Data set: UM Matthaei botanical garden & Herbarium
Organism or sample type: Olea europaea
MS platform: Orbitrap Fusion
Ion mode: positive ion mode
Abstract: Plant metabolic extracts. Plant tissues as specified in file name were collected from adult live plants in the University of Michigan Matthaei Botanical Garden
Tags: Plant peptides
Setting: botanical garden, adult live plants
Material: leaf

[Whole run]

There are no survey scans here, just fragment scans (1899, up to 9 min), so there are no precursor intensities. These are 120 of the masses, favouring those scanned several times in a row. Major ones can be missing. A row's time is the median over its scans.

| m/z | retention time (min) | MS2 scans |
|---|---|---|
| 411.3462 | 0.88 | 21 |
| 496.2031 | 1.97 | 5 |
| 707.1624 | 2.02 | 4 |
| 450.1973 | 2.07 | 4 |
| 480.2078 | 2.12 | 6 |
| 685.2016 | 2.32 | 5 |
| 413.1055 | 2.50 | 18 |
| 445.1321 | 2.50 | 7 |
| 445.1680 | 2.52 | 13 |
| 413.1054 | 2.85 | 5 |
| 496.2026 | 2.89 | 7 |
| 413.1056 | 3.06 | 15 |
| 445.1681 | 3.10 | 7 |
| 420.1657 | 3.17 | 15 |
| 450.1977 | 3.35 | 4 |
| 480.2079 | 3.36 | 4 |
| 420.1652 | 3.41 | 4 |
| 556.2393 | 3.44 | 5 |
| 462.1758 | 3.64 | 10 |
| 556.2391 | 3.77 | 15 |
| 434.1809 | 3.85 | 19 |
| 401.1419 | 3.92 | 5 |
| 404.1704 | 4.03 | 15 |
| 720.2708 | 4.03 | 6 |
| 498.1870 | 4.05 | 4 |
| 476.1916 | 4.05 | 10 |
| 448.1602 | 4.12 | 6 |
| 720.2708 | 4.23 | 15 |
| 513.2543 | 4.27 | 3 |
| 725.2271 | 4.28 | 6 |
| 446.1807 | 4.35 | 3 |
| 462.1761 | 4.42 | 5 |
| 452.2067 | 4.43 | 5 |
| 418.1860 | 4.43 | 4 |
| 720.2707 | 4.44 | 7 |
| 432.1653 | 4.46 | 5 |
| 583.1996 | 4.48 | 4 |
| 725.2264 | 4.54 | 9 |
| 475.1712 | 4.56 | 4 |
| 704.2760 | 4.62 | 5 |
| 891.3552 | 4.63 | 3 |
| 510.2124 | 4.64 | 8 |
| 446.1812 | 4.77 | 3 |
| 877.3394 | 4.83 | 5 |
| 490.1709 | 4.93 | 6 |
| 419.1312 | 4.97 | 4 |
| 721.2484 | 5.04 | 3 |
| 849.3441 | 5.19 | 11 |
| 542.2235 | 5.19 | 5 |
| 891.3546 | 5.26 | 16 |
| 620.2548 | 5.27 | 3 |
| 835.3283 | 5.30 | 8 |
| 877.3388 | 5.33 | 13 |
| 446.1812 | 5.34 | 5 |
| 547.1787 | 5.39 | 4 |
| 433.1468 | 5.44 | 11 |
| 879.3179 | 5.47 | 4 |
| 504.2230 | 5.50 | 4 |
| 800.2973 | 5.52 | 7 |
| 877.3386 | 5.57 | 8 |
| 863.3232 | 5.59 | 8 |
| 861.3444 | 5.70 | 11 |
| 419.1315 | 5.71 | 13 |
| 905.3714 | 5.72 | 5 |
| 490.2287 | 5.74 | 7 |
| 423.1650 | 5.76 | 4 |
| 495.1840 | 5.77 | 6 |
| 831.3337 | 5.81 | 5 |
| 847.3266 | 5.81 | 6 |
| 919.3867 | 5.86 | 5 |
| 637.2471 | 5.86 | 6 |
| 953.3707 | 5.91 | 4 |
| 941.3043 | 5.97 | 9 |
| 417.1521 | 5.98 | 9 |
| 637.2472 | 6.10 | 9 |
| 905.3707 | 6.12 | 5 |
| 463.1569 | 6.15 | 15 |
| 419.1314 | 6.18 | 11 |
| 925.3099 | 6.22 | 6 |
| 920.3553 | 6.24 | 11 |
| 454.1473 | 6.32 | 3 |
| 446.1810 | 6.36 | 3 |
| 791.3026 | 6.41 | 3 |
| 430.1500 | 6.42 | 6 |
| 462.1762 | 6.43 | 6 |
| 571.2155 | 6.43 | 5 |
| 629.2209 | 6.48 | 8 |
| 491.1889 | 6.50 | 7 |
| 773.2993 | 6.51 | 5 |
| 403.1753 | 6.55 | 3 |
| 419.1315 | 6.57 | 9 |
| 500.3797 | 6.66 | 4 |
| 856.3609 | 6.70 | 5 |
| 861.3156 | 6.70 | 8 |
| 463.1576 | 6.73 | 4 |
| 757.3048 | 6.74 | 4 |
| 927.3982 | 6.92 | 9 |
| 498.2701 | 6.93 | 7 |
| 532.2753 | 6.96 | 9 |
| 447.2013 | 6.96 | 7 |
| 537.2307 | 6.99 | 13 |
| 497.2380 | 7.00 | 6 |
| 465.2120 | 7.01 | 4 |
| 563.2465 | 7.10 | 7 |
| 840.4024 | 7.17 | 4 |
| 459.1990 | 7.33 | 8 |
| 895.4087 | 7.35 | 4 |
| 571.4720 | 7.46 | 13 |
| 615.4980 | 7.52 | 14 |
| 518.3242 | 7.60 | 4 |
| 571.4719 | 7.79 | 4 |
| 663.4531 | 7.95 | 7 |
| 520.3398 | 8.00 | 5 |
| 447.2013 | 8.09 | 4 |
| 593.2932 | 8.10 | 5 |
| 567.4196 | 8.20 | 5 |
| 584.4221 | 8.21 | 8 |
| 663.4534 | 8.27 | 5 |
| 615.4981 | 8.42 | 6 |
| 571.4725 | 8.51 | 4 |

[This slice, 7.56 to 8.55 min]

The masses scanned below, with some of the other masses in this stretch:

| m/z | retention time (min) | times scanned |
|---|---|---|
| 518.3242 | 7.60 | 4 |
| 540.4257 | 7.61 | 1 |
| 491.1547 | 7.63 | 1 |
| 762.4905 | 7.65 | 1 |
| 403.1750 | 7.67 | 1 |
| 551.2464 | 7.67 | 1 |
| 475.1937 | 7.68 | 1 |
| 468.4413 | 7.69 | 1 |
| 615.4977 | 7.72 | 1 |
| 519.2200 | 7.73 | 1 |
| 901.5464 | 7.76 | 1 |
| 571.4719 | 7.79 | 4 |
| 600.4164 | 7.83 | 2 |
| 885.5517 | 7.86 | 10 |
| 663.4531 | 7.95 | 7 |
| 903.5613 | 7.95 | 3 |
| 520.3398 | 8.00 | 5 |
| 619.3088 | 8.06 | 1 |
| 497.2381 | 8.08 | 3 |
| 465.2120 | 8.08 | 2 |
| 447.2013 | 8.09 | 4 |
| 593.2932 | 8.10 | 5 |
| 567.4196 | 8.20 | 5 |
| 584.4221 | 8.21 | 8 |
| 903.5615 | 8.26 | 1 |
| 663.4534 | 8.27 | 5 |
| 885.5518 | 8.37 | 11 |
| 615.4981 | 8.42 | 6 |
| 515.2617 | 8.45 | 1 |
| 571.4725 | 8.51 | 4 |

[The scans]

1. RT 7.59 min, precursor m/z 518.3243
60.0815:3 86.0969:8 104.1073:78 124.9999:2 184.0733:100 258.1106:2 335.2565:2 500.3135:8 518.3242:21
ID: Lipid: LPC 18:3 (C26H48NO7P, [M+H]+).
Assigned peaks:
86.0969: C5H12N+
104.1073: C5H14NO+
184.0733: C5H15NO4P+
500.3135: C26H47NO6P+
518.3242: C26H49NO7P+ (precursor)

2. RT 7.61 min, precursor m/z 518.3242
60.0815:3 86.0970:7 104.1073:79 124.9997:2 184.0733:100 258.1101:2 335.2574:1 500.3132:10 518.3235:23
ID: Level 3: LPC 18:3 | C26H48NO7P | [M+H]+. Double-bond position and branching are not determined.
Assigned peaks:
86.0970: C5H12N+
104.1073: C5H14NO+
184.0733: C5H15NO4P+
500.3132: C26H47NO6P+
518.3235: C26H49NO7P+ (precursor)

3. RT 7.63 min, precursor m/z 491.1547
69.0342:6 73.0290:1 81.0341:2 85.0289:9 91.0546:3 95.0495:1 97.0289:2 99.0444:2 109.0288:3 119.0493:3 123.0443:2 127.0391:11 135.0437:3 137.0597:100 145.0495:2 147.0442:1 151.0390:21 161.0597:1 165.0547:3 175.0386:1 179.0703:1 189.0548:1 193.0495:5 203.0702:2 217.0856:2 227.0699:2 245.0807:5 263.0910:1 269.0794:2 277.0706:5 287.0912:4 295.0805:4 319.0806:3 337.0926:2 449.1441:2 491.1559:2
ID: Composition C24H27O11+; not identified further. Confidence 0.94.
Assigned peaks:
69.0342: C4H5O+
85.0289: C4H5O2+
127.0391: C6H7O3+
151.0390: C8H7O3+
193.0495: C10H9O4+
245.0807: C14H13O4+
277.0706: C14H13O6+
295.0805: C14H15O7+
491.1559: C24H27O11+ (precursor)

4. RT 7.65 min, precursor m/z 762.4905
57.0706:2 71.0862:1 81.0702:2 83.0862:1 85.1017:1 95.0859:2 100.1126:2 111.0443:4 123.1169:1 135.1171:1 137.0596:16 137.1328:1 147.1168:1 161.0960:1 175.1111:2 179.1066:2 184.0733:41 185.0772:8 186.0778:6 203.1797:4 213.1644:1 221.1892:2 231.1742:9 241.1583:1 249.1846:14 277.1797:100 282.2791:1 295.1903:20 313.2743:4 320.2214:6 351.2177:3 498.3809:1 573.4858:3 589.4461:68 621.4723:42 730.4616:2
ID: Losses from the precursor: C2H8NO4P to 621.4723.

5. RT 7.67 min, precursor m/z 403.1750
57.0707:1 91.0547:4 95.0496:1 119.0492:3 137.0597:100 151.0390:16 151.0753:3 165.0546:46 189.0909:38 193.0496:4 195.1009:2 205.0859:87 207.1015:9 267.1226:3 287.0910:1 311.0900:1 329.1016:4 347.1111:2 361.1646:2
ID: Tentative composition C22H27O7+. Confidence 0.86.
Structure candidates for C22H26O7 [M+H]+, most likely first:
Lariciresinol acetate, COc1cc(CC2COC(c3ccc(O)c(OC)c3)C2COC(C)=O)ccc1O: 0.13
something else: 0.87
Assigned peaks:
151.0390: C8H7O3+
165.0546: C9H9O3+
189.0909: C12H13O2+
193.0496: C10H9O4+
205.0859: C12H13O3+
207.1015: C12H15O3+
329.1016: C18H17O6+

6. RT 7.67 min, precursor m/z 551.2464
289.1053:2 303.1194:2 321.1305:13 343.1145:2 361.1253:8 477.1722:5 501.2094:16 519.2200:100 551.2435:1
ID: Tentative composition C26H40NaO11+. Confidence 0.71.
Assigned peaks:
321.1305: C15H22NaO6+
361.1253: C17H22NaO7+
477.1722: C22H30NaO10+
519.2200: C25H36NaO10+
551.2435: C26H40NaO11+ (precursor)

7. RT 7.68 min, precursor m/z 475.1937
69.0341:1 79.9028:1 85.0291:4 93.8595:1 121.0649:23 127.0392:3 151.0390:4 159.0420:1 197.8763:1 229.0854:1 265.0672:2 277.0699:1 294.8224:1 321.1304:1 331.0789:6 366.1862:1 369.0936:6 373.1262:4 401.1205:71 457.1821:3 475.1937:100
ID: Tentative composition C23H32NaO9+. Confidence 0.79.
Assigned peaks:
85.0291: C4H5O2+
121.0649: C8H9O+
151.0390: C8H7O3+
331.0789: C15H16NaO7+
373.1262: C18H22NaO7+
401.1205: C19H22NaO8+
457.1821: C23H30NaO8+
475.1937: C23H32NaO9+ (precursor)

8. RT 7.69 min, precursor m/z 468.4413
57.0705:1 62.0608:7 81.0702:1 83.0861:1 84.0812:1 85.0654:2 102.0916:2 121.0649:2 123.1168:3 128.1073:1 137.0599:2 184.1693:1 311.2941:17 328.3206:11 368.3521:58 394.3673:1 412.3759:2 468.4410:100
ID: Likely CCCCCCCCCCCCCCCCCC(=O)OCCN1C(C)(C)CC(O)CC1(C)C or a close isomer (C29H57NO3, [M+H]+). Confidence 0.71. Likely class: Fatty Acyls.
Assigned peaks:
62.0608: C2H8NO+
85.0654: C5H9O+
102.0916: C5H12NO+
123.1168: C9H15+
311.2941: C20H39O2+
328.3206: C20H42NO2+
368.3521: C23H46NO2+
468.4410: C29H58NO3+ (precursor)

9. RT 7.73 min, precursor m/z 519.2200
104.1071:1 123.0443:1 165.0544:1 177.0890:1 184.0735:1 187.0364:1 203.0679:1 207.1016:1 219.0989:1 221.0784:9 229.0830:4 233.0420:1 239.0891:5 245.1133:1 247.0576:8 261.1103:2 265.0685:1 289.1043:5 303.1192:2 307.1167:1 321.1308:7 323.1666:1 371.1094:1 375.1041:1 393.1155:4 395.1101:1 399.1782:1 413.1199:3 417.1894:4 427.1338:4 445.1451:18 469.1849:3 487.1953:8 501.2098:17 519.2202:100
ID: C25H36NaO10+; most likely C25H36O10 as [M+Na]+. No structure assigned. Confidence 0.98.
Assigned peaks:
123.0443: C7H7O2+
165.0544: C9H9O3+
177.0890: C9H14NaO2+
203.0679: C10H12NaO3+
219.0989: C11H16NaO3+
221.0784: C10H14NaO4+
229.0830: C12H14NaO3+
239.0891: C10H16NaO5+
247.0576: C11H12NaO5+
261.1103: C13H18NaO4+
289.1043: C14H18NaO5+
321.1308: C15H22NaO6+
371.1094: C18H20NaO7+
375.1041: C17H20NaO8+
393.1155: C17H22NaO9+
417.1894: C21H30NaO7+
501.2098: C25H34NaO9+
519.2202: C25H36NaO10+ (precursor)

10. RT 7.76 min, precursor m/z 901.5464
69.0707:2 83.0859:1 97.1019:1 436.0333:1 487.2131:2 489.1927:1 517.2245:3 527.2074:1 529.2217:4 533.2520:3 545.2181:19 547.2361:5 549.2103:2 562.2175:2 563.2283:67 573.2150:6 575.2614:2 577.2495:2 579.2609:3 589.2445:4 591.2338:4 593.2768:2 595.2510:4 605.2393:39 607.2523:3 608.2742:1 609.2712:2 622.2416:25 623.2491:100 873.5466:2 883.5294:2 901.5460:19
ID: Tentative composition C55H73N4O7+. Confidence 0.64.
Structure candidates for C55H72N4O7 [M+H]+, most likely first:
C=CC1=C(C)C2=NC1=CC1=NC(=C(CC)C1=CO)C=c1[nH]c3c(c1C)C(=O)C(O)(C(=O)OC)C=3C1=NC(=C2)C(C)C1CCC(=O)OCC=C(C)CCCC(C)CCCC(C)CCCC(C)C: 0.50
something else: 0.50
Assigned peaks:
545.2181: C33H29N4O4+
563.2283: C33H31N4O5+
605.2393: C35H33N4O6+
622.2416: C35H34N4O7+•
623.2491: C35H35N4O7+
901.5460: C55H73N4O7+ (precursor)

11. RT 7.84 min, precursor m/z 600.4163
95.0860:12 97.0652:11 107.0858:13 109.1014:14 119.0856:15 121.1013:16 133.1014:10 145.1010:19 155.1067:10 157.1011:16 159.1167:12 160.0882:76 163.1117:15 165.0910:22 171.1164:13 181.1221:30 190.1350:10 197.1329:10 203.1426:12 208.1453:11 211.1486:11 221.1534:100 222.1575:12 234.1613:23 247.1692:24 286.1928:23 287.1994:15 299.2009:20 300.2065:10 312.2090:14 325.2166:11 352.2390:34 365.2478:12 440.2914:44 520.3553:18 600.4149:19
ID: Fragments with one fitting formula: 171.1164 C13H15+, 165.0910 C10H13O2+, 163.1117 C11H15O+, 159.1167 C12H15+, 157.1011 C12H13+, 155.1067 C9H15O2+, 145.1010 C11H13+, 133.1014 C10H13+, 121.1013 C9H13+, 119.0856 C9H11+, 109.1014 C8H13+, 107.0858 C8H11+, 97.0652 C6H9O+.

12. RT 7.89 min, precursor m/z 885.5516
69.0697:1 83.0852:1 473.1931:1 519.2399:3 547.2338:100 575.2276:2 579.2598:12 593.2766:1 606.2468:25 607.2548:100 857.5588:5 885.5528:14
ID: Tentatively Pheophytin-b, C=Cc1c(C)c2cc3nc(c4c5[nH]c(cc6nc(cc1[nH]2)C(C=O)=C6CC)c(C)c5C(=O)C4C(=O)OC)C(CCC(=O)OCC=C(C)CCCC(C)CCCC(C)CCCC(C)C)C3C or a related isomer (C55H72N4O6, [M+H]+). Confidence 0.67. Likely class: Tetrapyrroles and derivatives.
Assigned peaks:
547.2338: C33H31N4O4+
579.2598: C34H35N4O5+
606.2468: C35H34N4O6+•
607.2548: C35H35N4O6+
857.5588: C54H73N4O5+
885.5528: C55H73N4O6+ (precursor)

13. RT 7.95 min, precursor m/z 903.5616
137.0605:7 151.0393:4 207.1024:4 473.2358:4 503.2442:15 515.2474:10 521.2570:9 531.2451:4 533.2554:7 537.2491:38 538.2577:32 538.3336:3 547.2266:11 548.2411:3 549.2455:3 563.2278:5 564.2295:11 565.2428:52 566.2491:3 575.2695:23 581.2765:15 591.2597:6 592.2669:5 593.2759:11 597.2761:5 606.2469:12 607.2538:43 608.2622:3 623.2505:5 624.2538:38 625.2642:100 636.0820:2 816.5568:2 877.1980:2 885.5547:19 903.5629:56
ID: Tentatively C=Cc1c(C)c2cc3nc(c4c5nc(cc6[nH]c(cc1[nH]2)c(C)c6CC)C(C)=C5C(=O)OC4(O)C(=O)OC)C(CCC(=O)OCC=C(C)CCCC(C)CCCC(C)CCCC(C)C)C3C or a related isomer (C55H74N4O7, [M+H]+). Confidence 0.60.
Assigned peaks:
151.0393: C8H7O3+
533.2554: C33H33N4O3+
537.2491: C32H33N4O4+
538.2577: C34H36NO5+
563.2278: C33H31N4O5+
565.2428: C33H33N4O5+
581.2765: C34H37N4O5+
591.2597: C35H35N4O5+
593.2759: C35H37N4O5+
607.2538: C35H35N4O6+
623.2505: C35H35N4O7+
625.2642: C35H37N4O7+
885.5547: C55H73N4O6+
903.5629: C55H75N4O7+ (precursor)

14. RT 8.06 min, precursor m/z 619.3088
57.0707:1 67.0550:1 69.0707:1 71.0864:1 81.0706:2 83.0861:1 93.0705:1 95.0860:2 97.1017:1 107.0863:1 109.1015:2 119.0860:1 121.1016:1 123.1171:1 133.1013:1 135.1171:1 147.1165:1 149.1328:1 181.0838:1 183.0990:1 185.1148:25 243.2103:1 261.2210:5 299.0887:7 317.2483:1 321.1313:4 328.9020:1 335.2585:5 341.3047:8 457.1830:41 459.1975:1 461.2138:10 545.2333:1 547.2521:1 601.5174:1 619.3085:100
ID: C31H48NaO11+; most likely C31H48O11 as [M+Na]+. No structure assigned. This scan alone may not settle the call. Confidence 0.72.
Assigned peaks:
81.0706: C6H9+
95.0860: C7H11+
185.1148: C8H18NaO3+
261.2210: C18H29O+
299.0887: C15H16NaO5+
321.1313: C15H22NaO6+
335.2585: C21H35O3+
341.3047: C21H41O3+
457.1830: C23H30NaO8+
461.2138: C23H34NaO8+
619.3085: C31H48NaO11+ (precursor)

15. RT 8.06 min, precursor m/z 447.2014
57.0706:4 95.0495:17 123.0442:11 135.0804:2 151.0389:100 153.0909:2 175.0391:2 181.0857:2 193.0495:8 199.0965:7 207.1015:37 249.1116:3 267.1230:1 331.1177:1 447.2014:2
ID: C24H31O8+; most likely C24H30O8 as [M+H]+. No structure assigned. Confidence 0.73.
Assigned peaks:
95.0495: C6H7O+
123.0442: C7H7O2+
151.0389: C8H7O3+
193.0495: C10H9O4+
199.0965: C10H15O4+
207.1015: C12H15O3+
447.2014: C24H31O8+ (precursor)

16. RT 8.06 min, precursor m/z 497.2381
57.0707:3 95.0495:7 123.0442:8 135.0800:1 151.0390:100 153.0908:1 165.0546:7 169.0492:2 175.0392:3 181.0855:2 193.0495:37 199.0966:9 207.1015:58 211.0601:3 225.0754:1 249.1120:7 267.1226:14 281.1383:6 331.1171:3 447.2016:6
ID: Formula candidates: C25H37O10+ 0.89. Assuming C25H37O10+: fragments: 447.2016 C24H31O8+, 281.1383 C15H21O5+, 267.1226 C14H19O5+, 249.1120 C14H17O4+, 207.1015 C12H15O3+, 199.0966 C10H15O4+, 193.0495 C10H9O4+, 165.0546 C9H9O3+, 151.0390 C8H7O3+, 123.0442 C7H7O2+, 95.0495 C6H7O+.

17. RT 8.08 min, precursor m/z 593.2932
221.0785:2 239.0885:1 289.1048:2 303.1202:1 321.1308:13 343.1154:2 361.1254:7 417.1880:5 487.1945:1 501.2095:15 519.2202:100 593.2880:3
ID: Unassigned.

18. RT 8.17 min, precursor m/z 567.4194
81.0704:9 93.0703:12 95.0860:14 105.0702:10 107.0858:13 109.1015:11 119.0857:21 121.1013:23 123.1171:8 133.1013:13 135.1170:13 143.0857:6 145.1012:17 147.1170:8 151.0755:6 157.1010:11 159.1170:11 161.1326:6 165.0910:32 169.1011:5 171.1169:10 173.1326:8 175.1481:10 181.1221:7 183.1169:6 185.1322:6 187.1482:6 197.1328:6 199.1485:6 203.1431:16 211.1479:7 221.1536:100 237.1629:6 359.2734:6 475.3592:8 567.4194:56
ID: C40H55O2+; most likely C40H54O2 as [M+H]+. No structure assigned. Confidence 0.80. Likely class: Prenol lipids.
Structure candidates for C40H54O2 [M+H]+, most likely first:
Diatoxanthin, CC(C#CC1=C(C)CC(O)CC1(C)C)=CC=CC(C)=CC=CC=C(C)C=CC=C(C)C=CC1=C(C)CC(O)CC1(C)C: 0.07
CC(C#CC1=C(C)CCCC1(C)C)=CC=CC(C)=CC=CC=C(C)C=CC=C(C)C=CC12OC(CC1(C)C)CC2(C)O (in silico): 0.03
something else: 0.90
Assigned peaks:
81.0704: C6H9+
93.0703: C7H9+
95.0860: C7H11+
105.0702: C8H9+
107.0858: C8H11+
109.1015: C8H13+
119.0857: C9H11+
121.1013: C9H13+
123.1171: C9H15+
133.1013: C10H13+
135.1170: C10H15+
143.0857: C11H11+
145.1012: C11H13+
147.1170: C11H15+
151.0755: C9H11O2+
157.1010: C12H13+
159.1170: C12H15+
161.1326: C12H17+
165.0910: C10H13O2+
169.1011: C13H13+
171.1169: C13H15+
173.1326: C13H17+
175.1481: C13H19+
181.1221: C11H17O2+
183.1169: C14H15+
185.1322: C14H17+
187.1482: C14H19+
197.1328: C15H17+
199.1485: C15H19+
203.1431: C14H19O+
211.1479: C16H19+
221.1536: C14H21O2+
237.1629: C18H21+
359.2734: C27H35+
567.4194: C40H55O2+ (precursor)

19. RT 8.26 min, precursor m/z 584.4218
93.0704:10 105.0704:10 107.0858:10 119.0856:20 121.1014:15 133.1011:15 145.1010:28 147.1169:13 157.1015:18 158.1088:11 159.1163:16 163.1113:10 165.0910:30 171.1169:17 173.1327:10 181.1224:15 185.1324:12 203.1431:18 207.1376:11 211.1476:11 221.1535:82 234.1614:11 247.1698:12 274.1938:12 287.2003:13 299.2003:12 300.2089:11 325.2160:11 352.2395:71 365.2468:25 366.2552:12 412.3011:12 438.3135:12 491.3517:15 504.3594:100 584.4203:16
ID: Fragments with one fitting formula: 173.1327 C13H17+, 171.1169 C13H15+, 165.0910 C10H13O2+, 163.1113 C11H15O+, 157.1015 C12H13+, 147.1169 C11H15+, 145.1010 C11H13+, 133.1011 C10H13+, 121.1014 C9H13+, 119.0856 C9H11+, 107.0858 C8H11+.

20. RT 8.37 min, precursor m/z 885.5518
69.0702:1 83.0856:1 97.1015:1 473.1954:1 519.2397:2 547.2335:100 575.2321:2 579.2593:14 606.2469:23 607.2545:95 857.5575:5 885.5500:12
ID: Tentatively Pheophytin-b, C=Cc1c(C)c2cc3nc(c4c5[nH]c(cc6nc(cc1[nH]2)C(C=O)=C6CC)c(C)c5C(=O)C4C(=O)OC)C(CCC(=O)OCC=C(C)CCCC(C)CCCC(C)CCCC(C)C)C3C or a related isomer (C55H72N4O6, [M+H]+). Confidence 0.67. Likely class: Tetrapyrroles and derivatives.
Assigned peaks:
547.2335: C33H31N4O4+
579.2593: C34H35N4O5+
606.2469: C35H34N4O6+•
607.2545: C35H35N4O6+
857.5575: C54H73N4O5+
885.5500: C55H73N4O6+ (precursor)

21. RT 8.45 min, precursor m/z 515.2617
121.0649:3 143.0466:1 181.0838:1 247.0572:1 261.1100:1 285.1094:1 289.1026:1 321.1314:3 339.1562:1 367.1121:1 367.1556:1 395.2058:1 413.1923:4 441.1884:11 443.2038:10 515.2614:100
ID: Tentative composition C27H40NaO8+. Confidence 0.74.
Assigned peaks:
121.0649: C8H9O+
143.0466: C8H8NaO+
181.0838: C8H14NaO3+
247.0572: C11H12NaO5+
261.1100: C13H18NaO4+
285.1094: C15H18NaO4+
321.1314: C15H22NaO6+
339.1562: C19H24NaO4+
395.2058: C21H31O7+
413.1923: C22H30NaO6+
441.1884: C23H30NaO7+
443.2038: C23H32NaO7+
515.2614: C27H40NaO8+ (precursor)

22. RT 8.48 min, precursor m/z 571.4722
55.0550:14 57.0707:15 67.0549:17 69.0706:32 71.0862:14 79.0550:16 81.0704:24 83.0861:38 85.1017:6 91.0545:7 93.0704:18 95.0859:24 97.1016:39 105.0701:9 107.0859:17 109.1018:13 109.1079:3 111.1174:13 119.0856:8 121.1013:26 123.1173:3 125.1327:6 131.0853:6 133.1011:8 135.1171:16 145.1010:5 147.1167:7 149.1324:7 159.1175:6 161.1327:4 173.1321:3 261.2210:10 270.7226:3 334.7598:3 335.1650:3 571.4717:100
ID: Tentative composition C37H63O4+.
Assigned peaks:
55.0550: C4H7+
57.0707: C4H9+
67.0549: C5H7+
69.0706: C5H9+
71.0862: C5H11+
79.0550: C6H7+
81.0704: C6H9+
83.0861: C6H11+
85.1017: C6H13+
91.0545: C7H7+
93.0704: C7H9+
95.0859: C7H11+
97.1016: C7H13+
105.0701: C8H9+
107.0859: C8H11+
109.1018: C8H13+
111.1174: C8H15+
119.0856: C9H11+
121.1013: C9H13+
123.1173: C9H15+
125.1327: C9H17+
131.0853: C10H11+
133.1011: C10H13+
135.1171: C10H15+
145.1010: C11H13+
147.1167: C11H15+
149.1324: C11H17+
159.1175: C12H15+
161.1327: C12H17+
173.1321: C13H17+
261.2210: C18H29O+
571.4717: C37H63O4+ (precursor)

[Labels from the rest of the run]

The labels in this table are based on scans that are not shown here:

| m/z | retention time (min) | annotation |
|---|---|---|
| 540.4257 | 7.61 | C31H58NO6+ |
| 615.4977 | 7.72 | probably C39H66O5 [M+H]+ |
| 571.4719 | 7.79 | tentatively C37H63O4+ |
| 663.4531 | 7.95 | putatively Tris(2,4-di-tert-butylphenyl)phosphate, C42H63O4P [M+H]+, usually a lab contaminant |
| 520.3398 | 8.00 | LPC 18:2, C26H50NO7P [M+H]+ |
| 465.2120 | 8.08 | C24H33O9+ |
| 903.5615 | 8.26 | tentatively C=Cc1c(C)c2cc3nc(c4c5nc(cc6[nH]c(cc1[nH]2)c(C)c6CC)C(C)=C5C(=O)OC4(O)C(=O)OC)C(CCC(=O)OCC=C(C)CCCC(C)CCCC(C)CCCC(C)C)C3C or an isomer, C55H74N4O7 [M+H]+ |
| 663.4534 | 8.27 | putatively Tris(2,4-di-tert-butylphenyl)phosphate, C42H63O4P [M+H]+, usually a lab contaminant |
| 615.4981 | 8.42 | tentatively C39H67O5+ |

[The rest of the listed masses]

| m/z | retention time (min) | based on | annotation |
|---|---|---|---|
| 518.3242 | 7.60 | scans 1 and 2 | LPC 18:3, C26H48NO7P [M+H]+ |
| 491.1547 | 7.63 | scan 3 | C24H27O11+ |
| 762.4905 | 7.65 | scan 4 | unassigned |
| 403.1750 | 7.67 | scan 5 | tentatively C22H27O7+ |
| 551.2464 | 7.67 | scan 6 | tentatively C26H40NaO11+ |
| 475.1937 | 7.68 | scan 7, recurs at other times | tentatively C23H32NaO9+ (perhaps background, or a peak's tail) |
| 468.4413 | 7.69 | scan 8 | likely CCCCCCCCCCCCCCCCCC(=O)OCCN1C(C)(C)CC(O)CC1(C)C or an isomer, C29H57NO3 [M+H]+, usually a lab contaminant |
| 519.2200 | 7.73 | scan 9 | probably C25H36O10 [M+Na]+ |
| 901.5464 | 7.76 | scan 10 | tentatively C55H73N4O7+ |
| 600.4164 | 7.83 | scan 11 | unassigned |
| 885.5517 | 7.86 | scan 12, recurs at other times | tentatively Pheophytin-b or an isomer, C55H72N4O6 [M+H]+ (perhaps background, or a peak's tail) |
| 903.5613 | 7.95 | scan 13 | tentatively C=Cc1c(C)c2cc3nc(c4c5nc(cc6[nH]c(cc1[nH]2)c(C)c6CC)C(C)=C5C(=O)OC4(O)C(=O)OC)C(CCC(=O)OCC=C(C)CCCC(C)CCCC(C)CCCC(C)C)C3C or an isomer, C55H74N4O7 [M+H]+ |
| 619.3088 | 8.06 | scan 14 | probably C31H48O11 [M+Na]+ |
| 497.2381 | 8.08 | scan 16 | unassigned |
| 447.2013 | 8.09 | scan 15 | probably C24H30O8 [M+H]+ |
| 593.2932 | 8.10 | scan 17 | unassigned |
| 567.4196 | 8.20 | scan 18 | probably C40H54O2 [M+H]+ |
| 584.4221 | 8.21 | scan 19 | unassigned |
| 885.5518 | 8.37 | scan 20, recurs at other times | tentatively Pheophytin-b or an isomer, C55H72N4O6 [M+H]+ (perhaps background, or a peak's tail) |
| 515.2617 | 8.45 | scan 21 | tentatively C27H40NaO8+ |
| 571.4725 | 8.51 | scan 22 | tentatively C37H63O4+ |